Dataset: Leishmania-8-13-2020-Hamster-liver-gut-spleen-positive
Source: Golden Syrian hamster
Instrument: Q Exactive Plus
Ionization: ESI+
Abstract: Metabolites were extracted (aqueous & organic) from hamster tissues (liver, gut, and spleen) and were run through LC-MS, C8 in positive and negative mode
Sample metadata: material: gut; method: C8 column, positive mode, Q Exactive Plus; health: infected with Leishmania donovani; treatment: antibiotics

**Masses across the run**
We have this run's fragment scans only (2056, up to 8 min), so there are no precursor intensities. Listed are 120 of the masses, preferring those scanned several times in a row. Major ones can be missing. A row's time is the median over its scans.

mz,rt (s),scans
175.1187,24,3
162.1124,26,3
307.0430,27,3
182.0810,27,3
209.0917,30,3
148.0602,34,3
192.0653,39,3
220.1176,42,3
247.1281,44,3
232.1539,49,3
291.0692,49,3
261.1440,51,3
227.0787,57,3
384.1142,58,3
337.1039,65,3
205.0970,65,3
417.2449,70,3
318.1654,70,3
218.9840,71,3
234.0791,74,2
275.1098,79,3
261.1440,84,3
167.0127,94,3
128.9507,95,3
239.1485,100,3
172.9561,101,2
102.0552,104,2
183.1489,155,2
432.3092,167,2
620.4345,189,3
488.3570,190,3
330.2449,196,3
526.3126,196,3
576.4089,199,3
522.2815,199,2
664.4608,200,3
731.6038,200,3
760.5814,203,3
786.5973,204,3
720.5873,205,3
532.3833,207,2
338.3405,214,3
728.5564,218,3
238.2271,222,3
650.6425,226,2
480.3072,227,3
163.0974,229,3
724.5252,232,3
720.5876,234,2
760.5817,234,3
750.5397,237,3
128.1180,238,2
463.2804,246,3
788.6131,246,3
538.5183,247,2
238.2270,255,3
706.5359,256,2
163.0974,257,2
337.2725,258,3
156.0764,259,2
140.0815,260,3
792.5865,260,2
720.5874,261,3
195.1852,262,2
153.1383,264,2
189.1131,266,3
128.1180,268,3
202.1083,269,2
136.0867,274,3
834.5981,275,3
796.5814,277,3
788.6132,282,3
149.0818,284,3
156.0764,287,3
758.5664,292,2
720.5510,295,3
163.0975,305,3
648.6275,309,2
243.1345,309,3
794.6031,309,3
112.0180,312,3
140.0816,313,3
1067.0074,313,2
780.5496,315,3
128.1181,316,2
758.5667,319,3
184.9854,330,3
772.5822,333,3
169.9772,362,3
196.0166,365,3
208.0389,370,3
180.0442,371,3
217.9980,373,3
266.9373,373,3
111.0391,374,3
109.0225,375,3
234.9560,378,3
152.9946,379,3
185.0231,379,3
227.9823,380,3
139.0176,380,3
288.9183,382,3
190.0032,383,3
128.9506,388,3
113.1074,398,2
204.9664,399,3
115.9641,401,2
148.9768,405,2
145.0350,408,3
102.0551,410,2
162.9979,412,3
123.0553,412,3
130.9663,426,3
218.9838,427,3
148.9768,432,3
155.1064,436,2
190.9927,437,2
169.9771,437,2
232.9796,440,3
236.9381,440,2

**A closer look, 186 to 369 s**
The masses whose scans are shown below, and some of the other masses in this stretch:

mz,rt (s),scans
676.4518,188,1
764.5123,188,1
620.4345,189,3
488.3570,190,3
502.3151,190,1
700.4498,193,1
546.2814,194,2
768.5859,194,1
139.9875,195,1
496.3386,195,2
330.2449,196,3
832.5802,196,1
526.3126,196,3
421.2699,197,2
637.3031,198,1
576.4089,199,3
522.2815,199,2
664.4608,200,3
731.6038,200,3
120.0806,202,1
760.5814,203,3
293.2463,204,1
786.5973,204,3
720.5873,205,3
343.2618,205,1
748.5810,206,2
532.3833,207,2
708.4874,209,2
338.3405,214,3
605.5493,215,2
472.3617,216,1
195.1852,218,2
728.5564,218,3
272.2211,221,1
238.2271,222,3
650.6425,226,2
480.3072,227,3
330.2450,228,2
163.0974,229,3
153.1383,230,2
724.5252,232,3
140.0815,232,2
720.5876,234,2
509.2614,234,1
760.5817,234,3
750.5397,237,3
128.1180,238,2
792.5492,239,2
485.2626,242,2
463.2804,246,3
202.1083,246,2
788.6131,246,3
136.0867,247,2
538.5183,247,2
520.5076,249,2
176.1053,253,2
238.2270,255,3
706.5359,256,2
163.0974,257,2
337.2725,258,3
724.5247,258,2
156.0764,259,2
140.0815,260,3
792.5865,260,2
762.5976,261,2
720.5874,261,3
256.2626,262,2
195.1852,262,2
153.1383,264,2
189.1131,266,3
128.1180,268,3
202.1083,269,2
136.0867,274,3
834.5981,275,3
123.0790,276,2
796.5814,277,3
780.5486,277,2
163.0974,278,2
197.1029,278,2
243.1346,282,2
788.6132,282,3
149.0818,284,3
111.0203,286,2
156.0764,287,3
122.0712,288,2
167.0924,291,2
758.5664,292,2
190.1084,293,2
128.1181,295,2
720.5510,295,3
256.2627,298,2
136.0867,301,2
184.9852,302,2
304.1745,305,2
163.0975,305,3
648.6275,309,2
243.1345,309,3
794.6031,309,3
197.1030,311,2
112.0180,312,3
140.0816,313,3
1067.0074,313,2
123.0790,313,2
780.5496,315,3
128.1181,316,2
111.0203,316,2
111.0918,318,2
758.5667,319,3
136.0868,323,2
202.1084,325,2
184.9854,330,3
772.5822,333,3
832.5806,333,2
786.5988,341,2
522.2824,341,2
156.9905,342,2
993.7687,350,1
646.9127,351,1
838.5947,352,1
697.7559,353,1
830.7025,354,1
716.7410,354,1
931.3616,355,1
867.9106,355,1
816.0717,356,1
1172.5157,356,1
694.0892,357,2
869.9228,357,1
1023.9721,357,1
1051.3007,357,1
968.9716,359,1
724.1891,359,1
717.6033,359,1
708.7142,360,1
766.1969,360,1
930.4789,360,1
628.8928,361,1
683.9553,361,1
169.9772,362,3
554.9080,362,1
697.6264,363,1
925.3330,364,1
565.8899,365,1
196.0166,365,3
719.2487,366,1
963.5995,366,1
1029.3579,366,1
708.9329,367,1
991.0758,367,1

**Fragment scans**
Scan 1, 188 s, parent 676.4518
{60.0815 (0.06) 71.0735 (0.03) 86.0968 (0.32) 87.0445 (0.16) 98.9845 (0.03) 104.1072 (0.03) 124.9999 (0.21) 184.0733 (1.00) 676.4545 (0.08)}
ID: Tentative composition C35H67NO9P+.
Peaks: 60.0815 C3H10N+; 86.0968 C5H12N+; 87.0445 C4H7O2+; 124.9999 C2H6O4P+; 184.0733 C5H15NO4P+; 676.4545 C35H67NO9P+ precursor

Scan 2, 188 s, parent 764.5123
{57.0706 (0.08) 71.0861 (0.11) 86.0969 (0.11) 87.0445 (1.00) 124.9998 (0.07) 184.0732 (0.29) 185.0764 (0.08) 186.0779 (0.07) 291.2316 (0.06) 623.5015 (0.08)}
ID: Tentative composition C39H74NO13+.
Peaks: 57.0706 C4H9+; 71.0861 C5H11+; 87.0445 C4H7O2+; 291.2316 C19H31O2+
Structure candidates for C39H70O13 [M+NH4]+, most likely first: CCCCCCCCCc1ccc(OCCOCCOCCOCCOCCOCCOCCOCCOCCOCCOCCOC(C)=O)cc1 (0.47); none of these (0.53)

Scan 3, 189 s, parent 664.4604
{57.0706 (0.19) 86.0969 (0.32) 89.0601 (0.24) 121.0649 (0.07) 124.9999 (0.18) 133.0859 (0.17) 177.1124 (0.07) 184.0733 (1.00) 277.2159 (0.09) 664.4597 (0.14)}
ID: Fragments with one fitting formula: 89.0601 C4H9O2+, 86.0969 C5H12N+, 57.0706 C4H9+. Often a marker: 89.0601 (polyethylene glycol unit); isomers are possible. Formula: undetermined. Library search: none.

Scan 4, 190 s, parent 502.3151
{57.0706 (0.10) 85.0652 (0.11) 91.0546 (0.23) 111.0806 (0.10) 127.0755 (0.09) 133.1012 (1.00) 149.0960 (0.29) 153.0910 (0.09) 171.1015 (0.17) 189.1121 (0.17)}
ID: Likely CCCc1ccc(C2OC(C(O)CO)C3OC(c4ccc(CCC)cc4)OC(CCC)C3O2)cc1 (C29H40O6, [M+NH4]+).
Peaks: 57.0706 C4H9+; 85.0652 C5H9O+; 91.0546 C7H7+ benzyl/tropylium; 111.0806 C7H11O+; 127.0755 C7H11O2+; 133.1012 C10H13+; 149.0960 C10H13O+; 153.0910 C9H13O2+; 171.1015 C9H15O3+; 189.1121 C9H17O4+
Structure candidates for C29H40O6 [M+NH4]+, most likely first: CCCc1ccc(C2OC(C(O)CO)C3OC(c4ccc(CCC)cc4)OC(CCC)C3O2)cc1 (0.80); none of these (0.20)

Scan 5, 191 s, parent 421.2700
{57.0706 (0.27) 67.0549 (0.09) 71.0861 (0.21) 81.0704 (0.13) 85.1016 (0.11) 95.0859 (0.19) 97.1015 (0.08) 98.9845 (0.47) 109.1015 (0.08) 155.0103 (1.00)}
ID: Tentative composition C21H42O6P+. Class: Glycerophospholipids.
Peaks: 57.0706 C4H9+; 67.0549 C5H7+; 71.0861 C5H11+; 81.0704 C6H9+; 85.1016 C6H13+; 95.0859 C7H11+; 97.1015 C7H13+; 98.9845 H4O4P+; 109.1015 C8H13+; 155.0103 C3H8O5P+
Structure candidates for C21H41O6P [M+H]+, most likely first: CPA(18:0/0:0), CCCCCCCCCCCCCCCCCC(=O)OCC1COP(=O)(O)O1 (0.41); none of these (0.59)

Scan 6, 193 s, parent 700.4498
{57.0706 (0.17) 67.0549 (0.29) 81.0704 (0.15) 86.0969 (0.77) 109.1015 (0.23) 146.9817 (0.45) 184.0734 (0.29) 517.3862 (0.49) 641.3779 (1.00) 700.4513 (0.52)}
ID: Likely the lipid PC 27:1;O (C35H68NO9P, [M+Na]+).
Peaks: 57.0706 C4H9+; 67.0549 C5H7+; 81.0704 C6H9+; 86.0969 C5H12N+; 109.1015 C8H13+; 146.9817 C2H5NaO4P+; 517.3862 C30H54NaO5+; 641.3779 C32H59NaO9P+ loss of C3H9N; 700.4513 C35H68NNaO9P+ precursor

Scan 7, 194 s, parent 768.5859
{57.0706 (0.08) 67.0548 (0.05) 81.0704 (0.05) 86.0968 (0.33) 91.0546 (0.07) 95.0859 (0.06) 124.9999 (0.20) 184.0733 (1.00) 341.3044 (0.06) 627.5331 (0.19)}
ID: Tentative composition C44H83NO7P+.
Peaks: 57.0706 C4H9+; 67.0548 C5H7+; 81.0704 C6H9+; 86.0968 C5H12N+; 91.0546 C7H7+; 95.0859 C7H11+; 124.9999 C2H6O4P+; 184.0733 C5H15NO4P+; 341.3044 C21H41O3+; 627.5331 C41H71O4+

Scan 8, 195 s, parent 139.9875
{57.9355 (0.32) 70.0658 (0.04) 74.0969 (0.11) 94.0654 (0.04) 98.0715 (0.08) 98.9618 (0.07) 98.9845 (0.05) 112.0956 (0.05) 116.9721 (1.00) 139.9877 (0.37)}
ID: Reads as inorganic or metal-containing ion.

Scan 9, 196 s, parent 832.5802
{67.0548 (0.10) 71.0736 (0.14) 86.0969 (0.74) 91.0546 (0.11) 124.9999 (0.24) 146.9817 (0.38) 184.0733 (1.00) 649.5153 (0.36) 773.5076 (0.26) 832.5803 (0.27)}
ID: Tentative composition C46H84NNaO8P+. Class: Glycerophospholipids.
Peaks: 67.0548 C5H7+; 86.0969 C5H12N+; 91.0546 C7H7+; 146.9817 C2H5NaO4P+; 773.5076 C43H75NaO8P+ loss of C3H9N; 832.5803 C46H84NNaO8P+ precursor

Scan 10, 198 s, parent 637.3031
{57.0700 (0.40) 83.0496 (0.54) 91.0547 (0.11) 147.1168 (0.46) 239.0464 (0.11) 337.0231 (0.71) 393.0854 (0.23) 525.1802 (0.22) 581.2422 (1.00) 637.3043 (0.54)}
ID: Tentative composition C33H51O8P2+.
Peaks: 57.0700 C4H9+; 83.0496 C5H7O+; 91.0547 C7H7+; 147.1168 C11H15+; 337.0231 C11H15O8P2+; 393.0854 C15H23O8P2+; 525.1802 C25H35O8P2+; 581.2422 C29H43O8P2+ loss of C4H8; 637.3043 C33H51O8P2+ precursor
Structure candidates for C33H50O8P2 [M+H]+, most likely first: CC(C)(C)c1ccc(OP2(=O)OCC3(CO2)COP(=O)(Oc2ccc(C(C)(C)C)cc2C(C)(C)C)OC3)c(C(C)(C)C)c1 (0.49); none of these (0.51)

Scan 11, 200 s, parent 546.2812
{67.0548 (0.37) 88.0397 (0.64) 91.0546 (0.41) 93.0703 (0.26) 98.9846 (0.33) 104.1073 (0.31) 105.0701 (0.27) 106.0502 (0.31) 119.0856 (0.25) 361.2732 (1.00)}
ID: Likely the lipid LPS 20:4 (C26H44NO9P, [M+H]+).
Peaks: 67.0548 C5H7+; 88.0397 C3H6NO2+; 91.0546 C7H7+; 93.0703 C7H9+; 98.9846 H4O4P+; 104.1073 C5H14NO+; 105.0701 C8H9+; 106.0502 C3H8NO3+; 119.0856 C9H11+; 361.2732 C23H37O3+

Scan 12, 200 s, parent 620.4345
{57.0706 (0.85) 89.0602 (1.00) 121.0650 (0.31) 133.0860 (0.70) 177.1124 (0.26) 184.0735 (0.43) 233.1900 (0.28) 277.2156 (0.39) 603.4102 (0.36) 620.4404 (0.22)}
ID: Losses from the precursor: NH3 to 603.4102. Ranked ion formulas (unconfirmed): C32H62NO10+ 0.87. Assuming C32H62NO10+: fragment formulas: 603.4102 C32H59O10+, 277.2156 C18H29O2+, 233.1900 C16H25O+, 177.1124 C8H17O4+, 133.0860 C6H13O3+, 121.0650 C8H9O+, 89.0602 C4H9O2+, 57.0706 C4H9+. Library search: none.

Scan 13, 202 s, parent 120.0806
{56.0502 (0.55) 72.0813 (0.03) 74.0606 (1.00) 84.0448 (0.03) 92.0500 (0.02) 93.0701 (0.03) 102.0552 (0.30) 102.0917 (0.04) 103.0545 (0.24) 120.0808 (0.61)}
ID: The ion is C8H10N+.

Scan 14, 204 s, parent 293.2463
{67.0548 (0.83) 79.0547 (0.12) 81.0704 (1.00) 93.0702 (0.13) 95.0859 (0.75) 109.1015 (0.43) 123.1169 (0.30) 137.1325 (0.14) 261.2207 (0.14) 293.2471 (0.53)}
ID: Tentatively the lipid FA 18:3 methyl ester (C19H32O2, [M+H]+).
Peaks: 67.0548 C5H7+; 79.0547 C6H7+; 81.0704 C6H9+; 93.0702 C7H9+; 95.0859 C7H11+; 109.1015 C8H13+; 123.1169 C9H15+; 137.1325 C10H17+; 261.2207 C18H29O+ loss of CH4O; 293.2471 C19H33O2+ precursor

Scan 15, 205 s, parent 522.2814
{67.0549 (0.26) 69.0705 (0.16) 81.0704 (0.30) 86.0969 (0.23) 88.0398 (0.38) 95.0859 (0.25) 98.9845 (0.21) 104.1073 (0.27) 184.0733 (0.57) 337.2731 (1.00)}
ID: Likely the lipid LPS 18:2 (C24H44NO9P, [M+H]+).
Peaks: 67.0549 C5H7+; 69.0705 C5H9+; 81.0704 C6H9+; 86.0969 C5H12N+; 88.0398 C3H6NO2+; 95.0859 C7H11+; 98.9845 H4O4P+; 104.1073 C5H14NO+; 184.0733 C5H15NO4P+; 337.2731 C21H37O3+

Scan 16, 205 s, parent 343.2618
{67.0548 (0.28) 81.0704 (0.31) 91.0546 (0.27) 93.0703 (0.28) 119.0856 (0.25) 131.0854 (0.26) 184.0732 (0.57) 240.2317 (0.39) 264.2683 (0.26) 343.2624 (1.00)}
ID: Fragments with one fitting formula: 131.0854 C10H11+, 119.0856 C9H11+, 93.0703 C7H9+, 91.0546 C7H7+, 81.0704 C6H9+, 67.0548 C5H7+. Often a marker: 91.0546 (benzyl or tropylium); isomers are possible. Formula: undetermined. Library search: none.

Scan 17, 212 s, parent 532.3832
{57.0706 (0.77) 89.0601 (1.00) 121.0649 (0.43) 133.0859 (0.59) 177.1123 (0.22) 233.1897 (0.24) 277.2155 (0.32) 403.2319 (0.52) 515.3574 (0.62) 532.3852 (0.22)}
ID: Likely CC(C)(C)CC(C)(C)c1ccc(OCCOCCOCCOCCOCCOCCOCCO)cc1 (C28H50O8, [M+NH4]+).
Peaks: 57.0706 C4H9+ from *C(C)(C)C; 121.0649 C8H9O+; 233.1897 C16H25O+ from *CCOc1ccc(C(C)(C)CC(C)(C)C)cc1; 277.2155 C18H29O2+ from *CCOCCOc1ccc(C(C)(C)CC(C)(C)C)cc1; 403.2319 C20H35O8+ from *c1ccc(OCCOCCOCCOCCOCCOCCOCCO)cc1; 515.3574 C28H51O8+ loss of NH3; 532.3852 C28H54NO8+ precursor
Structure candidates for C28H50O8 [M+NH4]+, most likely first: CC(C)(C)CC(C)(C)c1ccc(OCCOCCOCCOCCOCCOCCOCCO)cc1 (0.75); none of these (0.25)

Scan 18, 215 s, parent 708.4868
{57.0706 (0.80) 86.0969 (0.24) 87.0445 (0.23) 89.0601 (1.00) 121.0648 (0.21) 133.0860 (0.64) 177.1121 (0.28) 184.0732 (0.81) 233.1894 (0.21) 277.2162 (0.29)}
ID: Fragments with one fitting formula: 89.0601 C4H9O2+, 87.0445 C4H7O2+, 86.0969 C5H12N+, 57.0706 C4H9+. Often a marker: 89.0601 (polyethylene glycol unit); isomers are possible. Formula: undetermined. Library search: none.

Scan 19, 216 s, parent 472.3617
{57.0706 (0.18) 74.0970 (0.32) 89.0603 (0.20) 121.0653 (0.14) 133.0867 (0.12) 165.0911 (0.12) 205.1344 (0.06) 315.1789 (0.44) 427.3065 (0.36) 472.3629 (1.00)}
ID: Tentative composition C26H50NO6+.
Peaks: 57.0706 C4H9+; 121.0653 C8H9O+; 165.0911 C10H13O2+; 427.3065 C24H43O6+ loss of C2H7N; 472.3629 C26H50NO6+ precursor

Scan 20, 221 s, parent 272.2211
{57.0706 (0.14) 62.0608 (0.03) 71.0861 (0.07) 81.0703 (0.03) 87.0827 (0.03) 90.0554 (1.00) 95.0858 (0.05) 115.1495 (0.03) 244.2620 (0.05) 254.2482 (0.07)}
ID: Likely formula C15H29NO3 ([M+H]+, ion C15H30NO3+).
Peaks: 57.0706 C4H9+; 71.0861 C5H11+; 90.0554 C3H8NO2+; 95.0858 C7H11+

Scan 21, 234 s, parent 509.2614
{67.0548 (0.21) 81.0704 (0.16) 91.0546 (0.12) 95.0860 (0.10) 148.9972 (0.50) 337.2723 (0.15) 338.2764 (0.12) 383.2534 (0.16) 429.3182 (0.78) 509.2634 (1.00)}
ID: Likely formula C25H43O7P ([M+Na]+, ion C25H43NaO7P+). Another ion of the same compound would help confirm this.
Peaks: 67.0548 C5H7+; 81.0704 C6H9+; 91.0546 C7H7+; 95.0860 C7H11+; 148.9972 C2H7NaO4P+; 337.2723 C19H38NaO3+; 509.2634 C25H43NaO7P+ precursor

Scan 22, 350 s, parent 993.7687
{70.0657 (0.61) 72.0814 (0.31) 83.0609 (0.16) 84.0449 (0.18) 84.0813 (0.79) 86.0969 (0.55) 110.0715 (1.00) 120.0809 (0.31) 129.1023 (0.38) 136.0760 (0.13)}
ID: Fragments with one fitting formula: 120.0809 C8H10N+, 110.0715 C5H8N3+, 86.0969 C5H12N+, 84.0813 C5H10N+, 84.0449 C4H6NO+, 83.0609 C4H7N2+, 72.0814 C4H10N+, 70.0657 C4H8N+. Often a marker: 120.0809 (phenylalanine immonium), 110.0715 (histidine immonium), 86.0969 (leucine or isoleucine immonium); isomers are possible. Formula: undetermined. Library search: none.

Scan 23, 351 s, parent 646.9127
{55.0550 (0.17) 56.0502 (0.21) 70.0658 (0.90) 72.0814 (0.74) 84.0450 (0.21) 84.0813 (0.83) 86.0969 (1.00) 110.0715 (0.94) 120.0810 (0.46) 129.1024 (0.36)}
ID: Fragments with one fitting formula: 120.0810 C8H10N+, 110.0715 C5H8N3+, 86.0969 C5H12N+, 84.0813 C5H10N+, 84.0450 C4H6NO+, 72.0814 C4H10N+, 70.0658 C4H8N+, 56.0502 C3H6N+, 55.0550 C4H7+. Often a marker: 120.0810 (phenylalanine immonium), 110.0715 (histidine immonium), 84.0813 (lysine or pipecolate immonium); isomers are possible. Formula: undetermined. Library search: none.

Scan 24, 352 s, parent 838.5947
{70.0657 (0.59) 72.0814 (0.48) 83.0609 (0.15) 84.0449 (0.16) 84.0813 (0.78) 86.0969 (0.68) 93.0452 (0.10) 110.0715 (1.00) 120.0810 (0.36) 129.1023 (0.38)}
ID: Fragments with one fitting formula: 120.0810 C8H10N+, 110.0715 C5H8N3+, 93.0452 C5H5N2+, 86.0969 C5H12N+, 84.0813 C5H10N+, 84.0449 C4H6NO+, 83.0609 C4H7N2+, 72.0814 C4H10N+, 70.0657 C4H8N+. Often a marker: 120.0810 (phenylalanine immonium), 110.0715 (histidine immonium), 86.0969 (leucine or isoleucine immonium); isomers are possible. Formula: undetermined. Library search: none.

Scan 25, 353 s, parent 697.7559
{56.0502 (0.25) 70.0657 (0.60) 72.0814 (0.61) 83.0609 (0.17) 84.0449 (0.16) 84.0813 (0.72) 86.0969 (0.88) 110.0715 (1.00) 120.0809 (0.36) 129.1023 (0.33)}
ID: Fragments with one fitting formula: 120.0809 C8H10N+, 110.0715 C5H8N3+, 86.0969 C5H12N+, 84.0813 C5H10N+, 84.0449 C4H6NO+, 83.0609 C4H7N2+, 72.0814 C4H10N+, 70.0657 C4H8N+, 56.0502 C3H6N+. Often a marker: 120.0809 (phenylalanine immonium), 110.0715 (histidine immonium), 86.0969 (leucine or isoleucine immonium); isomers are possible. Formula: undetermined. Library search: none.

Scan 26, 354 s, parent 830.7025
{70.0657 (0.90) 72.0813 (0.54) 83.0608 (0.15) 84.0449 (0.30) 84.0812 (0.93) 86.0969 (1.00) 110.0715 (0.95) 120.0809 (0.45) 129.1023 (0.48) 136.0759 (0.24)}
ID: Fragments with one fitting formula: 120.0809 C8H10N+, 110.0715 C5H8N3+, 86.0969 C5H12N+, 84.0812 C5H10N+, 84.0449 C4H6NO+, 83.0608 C4H7N2+, 72.0813 C4H10N+, 70.0657 C4H8N+. Often a marker: 120.0809 (phenylalanine immonium), 110.0715 (histidine immonium), 84.0812 (lysine or pipecolate immonium); isomers are possible. Formula: undetermined. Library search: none.

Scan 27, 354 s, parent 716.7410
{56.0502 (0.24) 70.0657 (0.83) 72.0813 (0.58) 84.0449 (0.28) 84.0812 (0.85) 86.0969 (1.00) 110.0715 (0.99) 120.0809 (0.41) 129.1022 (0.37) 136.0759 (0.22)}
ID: Fragments with one fitting formula: 120.0809 C8H10N+, 110.0715 C5H8N3+, 86.0969 C5H12N+, 84.0812 C5H10N+, 84.0449 C4H6NO+, 72.0813 C4H10N+, 70.0657 C4H8N+, 56.0502 C3H6N+. Often a marker: 120.0809 (phenylalanine immonium), 110.0715 (histidine immonium), 86.0969 (leucine or isoleucine immonium); isomers are possible. Formula: undetermined. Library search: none.

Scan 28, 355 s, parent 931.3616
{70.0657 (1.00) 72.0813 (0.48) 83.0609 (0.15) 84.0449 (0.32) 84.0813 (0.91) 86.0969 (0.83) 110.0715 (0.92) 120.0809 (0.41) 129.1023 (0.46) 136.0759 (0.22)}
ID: Fragments with one fitting formula: 120.0809 C8H10N+, 110.0715 C5H8N3+, 86.0969 C5H12N+, 84.0813 C5H10N+, 84.0449 C4H6NO+, 83.0609 C4H7N2+, 72.0813 C4H10N+, 70.0657 C4H8N+. Often a marker: 120.0809 (phenylalanine immonium), 110.0715 (histidine immonium), 84.0813 (lysine or pipecolate immonium); isomers are possible. Formula: undetermined. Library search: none.

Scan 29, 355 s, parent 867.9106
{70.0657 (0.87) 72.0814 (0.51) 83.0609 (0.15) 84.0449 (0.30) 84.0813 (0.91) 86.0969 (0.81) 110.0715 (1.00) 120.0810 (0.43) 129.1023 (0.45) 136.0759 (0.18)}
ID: Fragments with one fitting formula: 120.0810 C8H10N+, 110.0715 C5H8N3+, 86.0969 C5H12N+, 84.0813 C5H10N+, 84.0449 C4H6NO+, 83.0609 C4H7N2+, 72.0814 C4H10N+, 70.0657 C4H8N+. Often a marker: 120.0810 (phenylalanine immonium), 110.0715 (histidine immonium), 86.0969 (leucine or isoleucine immonium); isomers are possible. Formula: undetermined. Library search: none.

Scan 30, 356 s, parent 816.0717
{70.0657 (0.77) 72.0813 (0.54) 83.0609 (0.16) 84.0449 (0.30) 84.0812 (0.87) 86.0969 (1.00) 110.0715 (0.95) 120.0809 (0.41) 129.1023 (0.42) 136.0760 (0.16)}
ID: Fragments with one fitting formula: 120.0809 C8H10N+, 110.0715 C5H8N3+, 86.0969 C5H12N+, 84.0812 C5H10N+, 84.0449 C4H6NO+, 83.0609 C4H7N2+, 72.0813 C4H10N+, 70.0657 C4H8N+. Often a marker: 120.0809 (phenylalanine immonium), 110.0715 (histidine immonium), 84.0812 (lysine or pipecolate immonium); isomers are possible. Formula: undetermined. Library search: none.

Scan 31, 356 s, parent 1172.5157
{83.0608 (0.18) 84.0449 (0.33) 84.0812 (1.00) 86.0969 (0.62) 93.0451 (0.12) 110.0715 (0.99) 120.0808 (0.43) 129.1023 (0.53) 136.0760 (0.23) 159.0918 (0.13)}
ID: Fragments with one fitting formula: 159.0918 C10H11N2+, 120.0808 C8H10N+, 110.0715 C5H8N3+, 93.0451 C5H5N2+, 86.0969 C5H12N+, 84.0812 C5H10N+, 84.0449 C4H6NO+, 83.0608 C4H7N2+. Often a marker: 120.0808 (phenylalanine immonium), 110.0715 (histidine immonium), 86.0969 (leucine or isoleucine immonium); isomers are possible. Formula: undetermined. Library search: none.

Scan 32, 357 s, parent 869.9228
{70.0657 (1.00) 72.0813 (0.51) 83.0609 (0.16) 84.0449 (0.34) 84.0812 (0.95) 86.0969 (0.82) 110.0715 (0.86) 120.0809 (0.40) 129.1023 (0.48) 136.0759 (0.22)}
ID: Fragments with one fitting formula: 120.0809 C8H10N+, 110.0715 C5H8N3+, 86.0969 C5H12N+, 84.0812 C5H10N+, 84.0449 C4H6NO+, 83.0609 C4H7N2+, 72.0813 C4H10N+, 70.0657 C4H8N+. Often a marker: 120.0809 (phenylalanine immonium), 110.0715 (histidine immonium), 84.0812 (lysine or pipecolate immonium); isomers are possible. Formula: undetermined. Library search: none.

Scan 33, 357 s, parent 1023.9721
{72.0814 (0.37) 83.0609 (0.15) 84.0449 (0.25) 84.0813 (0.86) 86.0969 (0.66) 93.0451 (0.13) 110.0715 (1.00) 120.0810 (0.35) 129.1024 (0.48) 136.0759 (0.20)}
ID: Fragments with one fitting formula: 120.0810 C8H10N+, 110.0715 C5H8N3+, 93.0451 C5H5N2+, 86.0969 C5H12N+, 84.0813 C5H10N+, 84.0449 C4H6NO+, 83.0609 C4H7N2+, 72.0814 C4H10N+. Often a marker: 120.0810 (phenylalanine immonium), 110.0715 (histidine immonium), 86.0969 (leucine or isoleucine immonium); isomers are possible. Formula: undetermined. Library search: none.

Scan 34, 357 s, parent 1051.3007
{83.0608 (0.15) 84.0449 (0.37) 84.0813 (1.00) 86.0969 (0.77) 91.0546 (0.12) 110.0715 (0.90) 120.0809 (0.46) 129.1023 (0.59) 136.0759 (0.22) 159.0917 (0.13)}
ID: Fragments with one fitting formula: 159.0917 C10H11N2+, 120.0809 C8H10N+, 110.0715 C5H8N3+, 91.0546 C7H7+, 86.0969 C5H12N+, 84.0813 C5H10N+, 84.0449 C4H6NO+, 83.0608 C4H7N2+. Often a marker: 120.0809 (phenylalanine immonium), 110.0715 (histidine immonium), 86.0969 (leucine or isoleucine immonium); isomers are possible. Formula: undetermined. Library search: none.

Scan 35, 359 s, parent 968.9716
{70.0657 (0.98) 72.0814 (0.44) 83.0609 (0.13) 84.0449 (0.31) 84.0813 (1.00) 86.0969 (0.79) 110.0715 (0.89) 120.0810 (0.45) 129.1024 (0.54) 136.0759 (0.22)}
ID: Fragments with one fitting formula: 120.0810 C8H10N+, 110.0715 C5H8N3+, 86.0969 C5H12N+, 84.0813 C5H10N+, 84.0449 C4H6NO+, 83.0609 C4H7N2+, 72.0814 C4H10N+, 70.0657 C4H8N+. Often a marker: 120.0810 (phenylalanine immonium), 110.0715 (histidine immonium), 86.0969 (leucine or isoleucine immonium); isomers are possible. Formula: undetermined. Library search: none.

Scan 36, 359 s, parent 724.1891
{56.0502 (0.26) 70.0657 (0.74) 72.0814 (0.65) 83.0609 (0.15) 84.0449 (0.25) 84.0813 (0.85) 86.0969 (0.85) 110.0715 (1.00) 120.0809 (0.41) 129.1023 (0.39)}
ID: Fragments with one fitting formula: 120.0809 C8H10N+, 110.0715 C5H8N3+, 86.0969 C5H12N+, 84.0813 C5H10N+, 84.0449 C4H6NO+, 83.0609 C4H7N2+, 72.0814 C4H10N+, 70.0657 C4H8N+, 56.0502 C3H6N+. Often a marker: 120.0809 (phenylalanine immonium), 110.0715 (histidine immonium), 86.0969 (leucine or isoleucine immonium); isomers are possible. Formula: undetermined. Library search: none.

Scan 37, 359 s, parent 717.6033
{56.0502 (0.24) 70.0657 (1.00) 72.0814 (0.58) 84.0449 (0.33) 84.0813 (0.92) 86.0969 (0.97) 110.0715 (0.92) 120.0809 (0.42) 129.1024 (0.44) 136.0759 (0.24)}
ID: Fragments with one fitting formula: 120.0809 C8H10N+, 110.0715 C5H8N3+, 86.0969 C5H12N+, 84.0813 C5H10N+, 84.0449 C4H6NO+, 72.0814 C4H10N+, 70.0657 C4H8N+, 56.0502 C3H6N+. Often a marker: 120.0809 (phenylalanine immonium), 110.0715 (histidine immonium), 86.0969 (leucine or isoleucine immonium); isomers are possible. Formula: undetermined. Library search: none.

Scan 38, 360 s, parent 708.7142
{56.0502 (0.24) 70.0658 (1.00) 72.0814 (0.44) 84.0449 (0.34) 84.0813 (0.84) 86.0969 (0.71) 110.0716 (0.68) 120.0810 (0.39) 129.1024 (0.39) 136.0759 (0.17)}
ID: Fragments with one fitting formula: 120.0810 C8H10N+, 110.0716 C5H8N3+, 86.0969 C5H12N+, 84.0813 C5H10N+, 84.0449 C4H6NO+, 72.0814 C4H10N+, 70.0658 C4H8N+, 56.0502 C3H6N+. Often a marker: 120.0810 (phenylalanine immonium), 110.0716 (histidine immonium), 86.0969 (leucine or isoleucine immonium); isomers are possible. Formula: undetermined. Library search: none.

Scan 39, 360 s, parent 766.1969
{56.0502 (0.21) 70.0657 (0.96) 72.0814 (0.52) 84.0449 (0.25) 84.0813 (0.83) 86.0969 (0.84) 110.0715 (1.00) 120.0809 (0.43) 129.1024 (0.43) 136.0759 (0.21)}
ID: Fragments with one fitting formula: 120.0809 C8H10N+, 110.0715 C5H8N3+, 86.0969 C5H12N+, 84.0813 C5H10N+, 84.0449 C4H6NO+, 72.0814 C4H10N+, 70.0657 C4H8N+, 56.0502 C3H6N+. Often a marker: 120.0809 (phenylalanine immonium), 110.0715 (histidine immonium), 86.0969 (leucine or isoleucine immonium); isomers are possible. Formula: undetermined. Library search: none.

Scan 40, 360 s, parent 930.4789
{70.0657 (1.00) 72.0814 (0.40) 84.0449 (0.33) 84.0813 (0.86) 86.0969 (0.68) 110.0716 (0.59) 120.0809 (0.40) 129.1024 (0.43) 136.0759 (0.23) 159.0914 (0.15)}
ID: Fragments with one fitting formula: 159.0914 C10H11N2+, 120.0809 C8H10N+, 110.0716 C5H8N3+, 86.0969 C5H12N+, 84.0813 C5H10N+, 84.0449 C4H6NO+, 72.0814 C4H10N+, 70.0657 C4H8N+. Often a marker: 159.0914 (tryptophan immonium), 120.0809 (phenylalanine immonium), 110.0716 (histidine immonium); isomers are possible. Formula: undetermined. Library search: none.

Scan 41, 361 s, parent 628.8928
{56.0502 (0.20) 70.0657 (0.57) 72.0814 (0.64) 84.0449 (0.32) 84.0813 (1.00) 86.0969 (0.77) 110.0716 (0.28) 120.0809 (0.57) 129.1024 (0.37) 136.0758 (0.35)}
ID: Fragments with one fitting formula: 120.0809 C8H10N+, 110.0716 C5H8N3+, 86.0969 C5H12N+, 84.0813 C5H10N+, 84.0449 C4H6NO+, 72.0814 C4H10N+, 70.0657 C4H8N+, 56.0502 C3H6N+. Often a marker: 120.0809 (phenylalanine immonium), 110.0716 (histidine immonium), 86.0969 (leucine or isoleucine immonium); isomers are possible. Formula: undetermined. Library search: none.

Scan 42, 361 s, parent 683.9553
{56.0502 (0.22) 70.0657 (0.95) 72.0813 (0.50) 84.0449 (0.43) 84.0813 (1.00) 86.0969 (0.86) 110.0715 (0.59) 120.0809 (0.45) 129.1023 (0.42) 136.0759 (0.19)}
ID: Fragments with one fitting formula: 120.0809 C8H10N+, 110.0715 C5H8N3+, 86.0969 C5H12N+, 84.0813 C5H10N+, 84.0449 C4H6NO+, 72.0813 C4H10N+, 70.0657 C4H8N+, 56.0502 C3H6N+. Often a marker: 120.0809 (phenylalanine immonium), 110.0715 (histidine immonium), 86.0969 (leucine or isoleucine immonium); isomers are possible. Formula: undetermined. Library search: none.

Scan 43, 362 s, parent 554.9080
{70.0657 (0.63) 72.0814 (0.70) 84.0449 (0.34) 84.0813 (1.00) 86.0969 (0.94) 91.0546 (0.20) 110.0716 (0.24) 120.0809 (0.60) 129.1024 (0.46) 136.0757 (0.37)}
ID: Fragments with one fitting formula: 120.0809 C8H10N+, 91.0546 C7H7+, 86.0969 C5H12N+, 84.0813 C5H10N+, 84.0449 C4H6NO+, 72.0814 C4H10N+, 70.0657 C4H8N+. Often a marker: 120.0809 (phenylalanine immonium), 91.0546 (benzyl or tropylium), 86.0969 (leucine or isoleucine immonium); isomers are possible. Formula: undetermined. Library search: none.

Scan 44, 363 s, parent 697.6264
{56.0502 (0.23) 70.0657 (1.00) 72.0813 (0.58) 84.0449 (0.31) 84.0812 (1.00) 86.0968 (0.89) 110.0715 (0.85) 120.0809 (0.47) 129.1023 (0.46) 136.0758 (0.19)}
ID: Fragments with one fitting formula: 120.0809 C8H10N+, 110.0715 C5H8N3+, 86.0968 C5H12N+, 84.0812 C5H10N+, 84.0449 C4H6NO+, 72.0813 C4H10N+, 70.0657 C4H8N+, 56.0502 C3H6N+. Often a marker: 120.0809 (phenylalanine immonium), 110.0715 (histidine immonium), 86.0968 (leucine or isoleucine immonium); isomers are possible. Formula: undetermined. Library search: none.

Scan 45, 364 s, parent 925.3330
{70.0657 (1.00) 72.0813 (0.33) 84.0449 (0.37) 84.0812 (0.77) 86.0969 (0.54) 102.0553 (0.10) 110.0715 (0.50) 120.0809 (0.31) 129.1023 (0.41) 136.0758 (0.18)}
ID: Fragments with one fitting formula: 120.0809 C8H10N+, 110.0715 C5H8N3+, 102.0553 C4H8NO2+, 86.0969 C5H12N+, 84.0812 C5H10N+, 84.0449 C4H6NO+, 72.0813 C4H10N+, 70.0657 C4H8N+. Often a marker: 120.0809 (phenylalanine immonium), 110.0715 (histidine immonium), 86.0969 (leucine or isoleucine immonium); isomers are possible. Formula: undetermined. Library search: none.

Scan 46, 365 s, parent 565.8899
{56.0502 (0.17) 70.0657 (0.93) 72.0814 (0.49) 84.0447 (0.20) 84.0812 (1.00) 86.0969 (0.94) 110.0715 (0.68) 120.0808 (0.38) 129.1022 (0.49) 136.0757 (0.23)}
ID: Fragments with one fitting formula: 120.0808 C8H10N+, 110.0715 C5H8N3+, 86.0969 C5H12N+, 84.0812 C5H10N+, 84.0447 C4H6NO+, 72.0814 C4H10N+, 70.0657 C4H8N+, 56.0502 C3H6N+. Often a marker: 120.0808 (phenylalanine immonium), 110.0715 (histidine immonium), 86.0969 (leucine or isoleucine immonium); isomers are possible. Formula: undetermined. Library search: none.

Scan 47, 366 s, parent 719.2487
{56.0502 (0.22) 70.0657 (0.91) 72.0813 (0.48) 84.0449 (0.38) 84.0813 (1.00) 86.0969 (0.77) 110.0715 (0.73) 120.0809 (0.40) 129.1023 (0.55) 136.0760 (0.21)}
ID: Fragments with one fitting formula: 120.0809 C8H10N+, 110.0715 C5H8N3+, 86.0969 C5H12N+, 84.0813 C5H10N+, 84.0449 C4H6NO+, 72.0813 C4H10N+, 70.0657 C4H8N+, 56.0502 C3H6N+. Often a marker: 120.0809 (phenylalanine immonium), 110.0715 (histidine immonium), 86.0969 (leucine or isoleucine immonium); isomers are possible. Formula: undetermined. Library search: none.

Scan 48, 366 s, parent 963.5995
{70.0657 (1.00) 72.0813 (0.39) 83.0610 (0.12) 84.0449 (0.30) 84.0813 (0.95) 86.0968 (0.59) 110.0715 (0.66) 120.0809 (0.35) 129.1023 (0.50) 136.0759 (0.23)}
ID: Fragments with one fitting formula: 120.0809 C8H10N+, 110.0715 C5H8N3+, 86.0968 C5H12N+, 84.0813 C5H10N+, 84.0449 C4H6NO+, 83.0610 C4H7N2+, 72.0813 C4H10N+, 70.0657 C4H8N+. Often a marker: 120.0809 (phenylalanine immonium), 110.0715 (histidine immonium), 86.0968 (leucine or isoleucine immonium); isomers are possible. Formula: undetermined. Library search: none.

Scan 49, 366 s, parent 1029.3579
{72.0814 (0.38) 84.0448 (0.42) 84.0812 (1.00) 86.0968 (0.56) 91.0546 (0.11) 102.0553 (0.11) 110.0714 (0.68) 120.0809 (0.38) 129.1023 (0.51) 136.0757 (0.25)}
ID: Fragments with one fitting formula: 120.0809 C8H10N+, 110.0714 C5H8N3+, 102.0553 C4H8NO2+, 91.0546 C7H7+, 86.0968 C5H12N+, 84.0812 C5H10N+, 84.0448 C4H6NO+, 72.0814 C4H10N+. Often a marker: 120.0809 (phenylalanine immonium), 110.0714 (histidine immonium), 86.0968 (leucine or isoleucine immonium); isomers are possible. Formula: undetermined. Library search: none.

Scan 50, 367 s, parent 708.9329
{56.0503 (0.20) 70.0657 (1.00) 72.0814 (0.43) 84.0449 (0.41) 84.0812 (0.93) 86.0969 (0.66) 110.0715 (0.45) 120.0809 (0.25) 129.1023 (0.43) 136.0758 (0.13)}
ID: Fragments with one fitting formula: 120.0809 C8H10N+, 110.0715 C5H8N3+, 86.0969 C5H12N+, 84.0812 C5H10N+, 84.0449 C4H6NO+, 72.0814 C4H10N+, 70.0657 C4H8N+, 56.0503 C3H6N+. Often a marker: 120.0809 (phenylalanine immonium), 110.0715 (histidine immonium), 86.0969 (leucine or isoleucine immonium); isomers are possible. Formula: undetermined. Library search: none.

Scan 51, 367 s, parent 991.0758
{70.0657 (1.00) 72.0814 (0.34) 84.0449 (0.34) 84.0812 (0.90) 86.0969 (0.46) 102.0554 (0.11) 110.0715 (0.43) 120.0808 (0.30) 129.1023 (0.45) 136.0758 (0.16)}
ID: Fragments with one fitting formula: 120.0808 C8H10N+, 110.0715 C5H8N3+, 102.0554 C4H8NO2+, 86.0969 C5H12N+, 84.0812 C5H10N+, 84.0449 C4H6NO+, 72.0814 C4H10N+, 70.0657 C4H8N+. Often a marker: 120.0808 (phenylalanine immonium), 110.0715 (histidine immonium), 86.0969 (leucine or isoleucine immonium); isomers are possible. Formula: undetermined. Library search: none.

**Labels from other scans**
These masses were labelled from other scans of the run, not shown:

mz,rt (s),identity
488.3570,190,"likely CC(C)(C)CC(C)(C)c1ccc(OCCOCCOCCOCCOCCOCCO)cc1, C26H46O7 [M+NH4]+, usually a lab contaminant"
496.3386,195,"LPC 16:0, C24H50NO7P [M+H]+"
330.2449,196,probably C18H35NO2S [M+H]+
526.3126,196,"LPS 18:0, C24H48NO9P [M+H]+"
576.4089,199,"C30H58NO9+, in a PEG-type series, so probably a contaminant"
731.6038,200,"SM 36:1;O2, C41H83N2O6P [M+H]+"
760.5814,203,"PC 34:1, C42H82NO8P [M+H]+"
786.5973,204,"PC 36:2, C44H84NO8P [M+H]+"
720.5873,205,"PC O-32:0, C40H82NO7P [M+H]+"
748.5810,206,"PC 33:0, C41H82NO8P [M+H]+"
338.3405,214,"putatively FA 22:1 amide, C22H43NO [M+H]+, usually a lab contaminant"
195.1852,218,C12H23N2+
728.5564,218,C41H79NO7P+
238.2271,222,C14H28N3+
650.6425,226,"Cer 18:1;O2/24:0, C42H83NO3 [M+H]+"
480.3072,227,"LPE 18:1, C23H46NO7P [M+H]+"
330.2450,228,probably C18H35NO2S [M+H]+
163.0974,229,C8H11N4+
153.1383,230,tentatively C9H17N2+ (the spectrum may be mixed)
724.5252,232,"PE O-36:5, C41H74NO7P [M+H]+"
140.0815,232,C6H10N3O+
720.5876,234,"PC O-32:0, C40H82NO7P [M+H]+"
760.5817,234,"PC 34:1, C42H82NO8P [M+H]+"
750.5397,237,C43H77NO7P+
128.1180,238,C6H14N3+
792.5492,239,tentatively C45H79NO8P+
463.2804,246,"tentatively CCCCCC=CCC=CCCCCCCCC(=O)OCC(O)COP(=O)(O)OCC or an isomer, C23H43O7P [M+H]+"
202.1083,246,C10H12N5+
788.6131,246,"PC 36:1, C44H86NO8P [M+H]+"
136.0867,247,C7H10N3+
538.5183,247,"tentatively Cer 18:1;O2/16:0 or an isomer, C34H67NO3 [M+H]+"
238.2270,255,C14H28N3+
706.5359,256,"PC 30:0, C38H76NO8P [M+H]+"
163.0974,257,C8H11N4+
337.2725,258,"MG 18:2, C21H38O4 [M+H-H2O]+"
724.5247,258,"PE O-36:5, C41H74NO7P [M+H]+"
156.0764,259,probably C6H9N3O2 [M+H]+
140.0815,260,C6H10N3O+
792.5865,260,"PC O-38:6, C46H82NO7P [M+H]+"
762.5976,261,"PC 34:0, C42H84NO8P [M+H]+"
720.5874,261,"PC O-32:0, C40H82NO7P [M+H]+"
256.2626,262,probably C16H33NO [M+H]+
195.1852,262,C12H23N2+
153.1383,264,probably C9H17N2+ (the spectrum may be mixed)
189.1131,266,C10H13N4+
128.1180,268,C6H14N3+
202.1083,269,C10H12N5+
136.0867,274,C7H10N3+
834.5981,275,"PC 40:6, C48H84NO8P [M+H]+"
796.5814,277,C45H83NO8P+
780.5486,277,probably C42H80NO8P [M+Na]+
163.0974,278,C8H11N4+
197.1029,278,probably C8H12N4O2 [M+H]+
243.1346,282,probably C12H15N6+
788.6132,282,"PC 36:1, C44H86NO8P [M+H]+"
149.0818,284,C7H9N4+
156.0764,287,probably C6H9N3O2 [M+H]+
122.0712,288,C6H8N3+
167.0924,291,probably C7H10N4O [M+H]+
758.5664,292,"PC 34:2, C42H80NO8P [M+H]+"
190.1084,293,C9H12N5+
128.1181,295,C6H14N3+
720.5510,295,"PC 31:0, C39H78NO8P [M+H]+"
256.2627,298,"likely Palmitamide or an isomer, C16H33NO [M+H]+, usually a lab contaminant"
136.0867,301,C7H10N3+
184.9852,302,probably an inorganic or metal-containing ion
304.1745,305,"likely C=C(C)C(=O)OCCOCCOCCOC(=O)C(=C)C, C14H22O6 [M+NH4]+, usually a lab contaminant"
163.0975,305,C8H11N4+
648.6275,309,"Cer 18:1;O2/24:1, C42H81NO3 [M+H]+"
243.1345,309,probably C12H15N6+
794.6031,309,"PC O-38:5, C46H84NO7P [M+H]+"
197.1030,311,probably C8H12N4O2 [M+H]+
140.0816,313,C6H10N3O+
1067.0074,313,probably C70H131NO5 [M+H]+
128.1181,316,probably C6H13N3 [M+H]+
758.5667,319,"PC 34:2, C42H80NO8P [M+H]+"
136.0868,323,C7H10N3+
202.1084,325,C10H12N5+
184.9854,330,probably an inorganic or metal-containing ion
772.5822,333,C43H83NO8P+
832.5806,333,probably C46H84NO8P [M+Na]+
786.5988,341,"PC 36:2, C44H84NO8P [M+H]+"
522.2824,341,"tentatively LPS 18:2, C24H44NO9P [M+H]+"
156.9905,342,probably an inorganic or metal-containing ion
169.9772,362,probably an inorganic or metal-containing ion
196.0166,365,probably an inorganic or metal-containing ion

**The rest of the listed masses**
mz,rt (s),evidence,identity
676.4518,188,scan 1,tentatively C35H67NO9P+
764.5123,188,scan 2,tentatively C39H74NO13+
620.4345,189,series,"likely an ethoxylated polymer, in a series 44.026 Da apart in neutral mass"
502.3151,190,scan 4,"likely CCCc1ccc(C2OC(C(O)CO)C3OC(c4ccc(CCC)cc4)OC(CCC)C3O2)cc1, C29H40O6 [M+NH4]+"
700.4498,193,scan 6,"likely PC 27:1;O, C35H68NO9P [M+Na]+"
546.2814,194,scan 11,"likely LPS 20:4, C26H44NO9P [M+H]+"
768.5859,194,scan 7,tentatively C44H83NO7P+
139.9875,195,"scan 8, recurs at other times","probably an inorganic or metal-containing ion (perhaps background, or a peak's tail)"
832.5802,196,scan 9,tentatively C46H84NNaO8P+
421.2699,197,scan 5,tentatively C21H42O6P+
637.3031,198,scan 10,tentatively C33H51O8P2+
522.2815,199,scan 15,"likely LPS 18:2, C24H44NO9P [M+H]+"
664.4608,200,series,"likely an ethoxylated polymer, in a series 44.026 Da apart in neutral mass"
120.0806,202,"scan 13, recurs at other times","probably C8H10N+ (perhaps background, or a peak's tail)"
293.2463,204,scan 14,"tentatively FA 18:3 methyl ester, C19H32O2 [M+H]+"
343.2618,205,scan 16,unknown
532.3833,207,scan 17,"likely CC(C)(C)CC(C)(C)c1ccc(OCCOCCOCCOCCOCCOCCOCCO)cc1, C28H50O8 [M+NH4]+, usually a lab contaminant"
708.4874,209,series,"likely an ethoxylated polymer, in a series 44.026 Da apart in neutral mass"
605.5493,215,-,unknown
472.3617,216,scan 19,tentatively C26H50NO6+
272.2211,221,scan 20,probably C15H29NO3 [M+H]+
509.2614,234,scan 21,probably C25H43O7P [M+Na]+
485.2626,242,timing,probably [M+Na]+ of the molecule that gives 463.2804 (tentatively CCCCCC=CCC=CCCCCCCCC(=O)OCC(O)COP(=O)(O)OCC or an isomer)
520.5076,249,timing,probably [M+H-H2O]+ of the molecule that gives 538.5183 (tentatively Cer 18:1;O2/16:0 or an isomer)
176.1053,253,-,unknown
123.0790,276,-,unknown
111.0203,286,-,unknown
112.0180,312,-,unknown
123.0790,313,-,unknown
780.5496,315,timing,probably [M+Na]+ of the molecule that gives 758.5667 (PC 34:2)
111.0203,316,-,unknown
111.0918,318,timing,probably [M+H-NH3]+ of the molecule that gives 128.1181 (C6H13N3)
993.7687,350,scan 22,unknown
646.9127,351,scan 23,unknown
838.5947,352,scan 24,unknown
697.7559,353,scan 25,unknown
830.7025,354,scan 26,unknown
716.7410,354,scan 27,unknown
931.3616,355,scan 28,unknown
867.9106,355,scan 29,unknown
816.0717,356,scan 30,unknown
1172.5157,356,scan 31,unknown
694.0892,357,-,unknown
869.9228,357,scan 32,unknown
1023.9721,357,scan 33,unknown
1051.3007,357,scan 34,unknown
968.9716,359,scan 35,unknown
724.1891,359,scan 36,unknown
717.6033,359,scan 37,unknown
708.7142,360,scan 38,unknown
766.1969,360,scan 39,unknown
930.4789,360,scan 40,unknown
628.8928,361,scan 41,unknown
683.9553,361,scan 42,unknown
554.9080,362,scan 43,unknown
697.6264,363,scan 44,unknown
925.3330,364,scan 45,unknown
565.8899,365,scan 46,unknown
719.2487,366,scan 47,unknown
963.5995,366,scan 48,unknown
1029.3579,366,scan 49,unknown
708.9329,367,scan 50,unknown
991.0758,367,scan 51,unknown

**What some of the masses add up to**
- At 246 s, 2 masses probably come from one molecule, tentatively CCCCCC=CCC=CCCCCCCCC(=O)OCC(O)COP(=O)(O)OCC or an isomer (C23H43O7P): 463.2804 [M+H]+ and 485.2626 [M+Na]+.
- At 247 s, 2 masses probably come from one molecule, tentatively Cer 18:1;O2/16:0 or an isomer (C34H67NO3): 538.5183 [M+H]+ and 520.5076 [M+H-H2O]+.
- At 316 s, 2 masses probably come from one molecule, C6H13N3: 128.1181 [M+H]+ and 111.0918 [M+H-NH3]+.
- At 319 s, 2 masses probably come from one molecule, PC 34:2 (C42H80NO8P): 758.5667 [M+H]+ and 780.5496 [M+Na]+.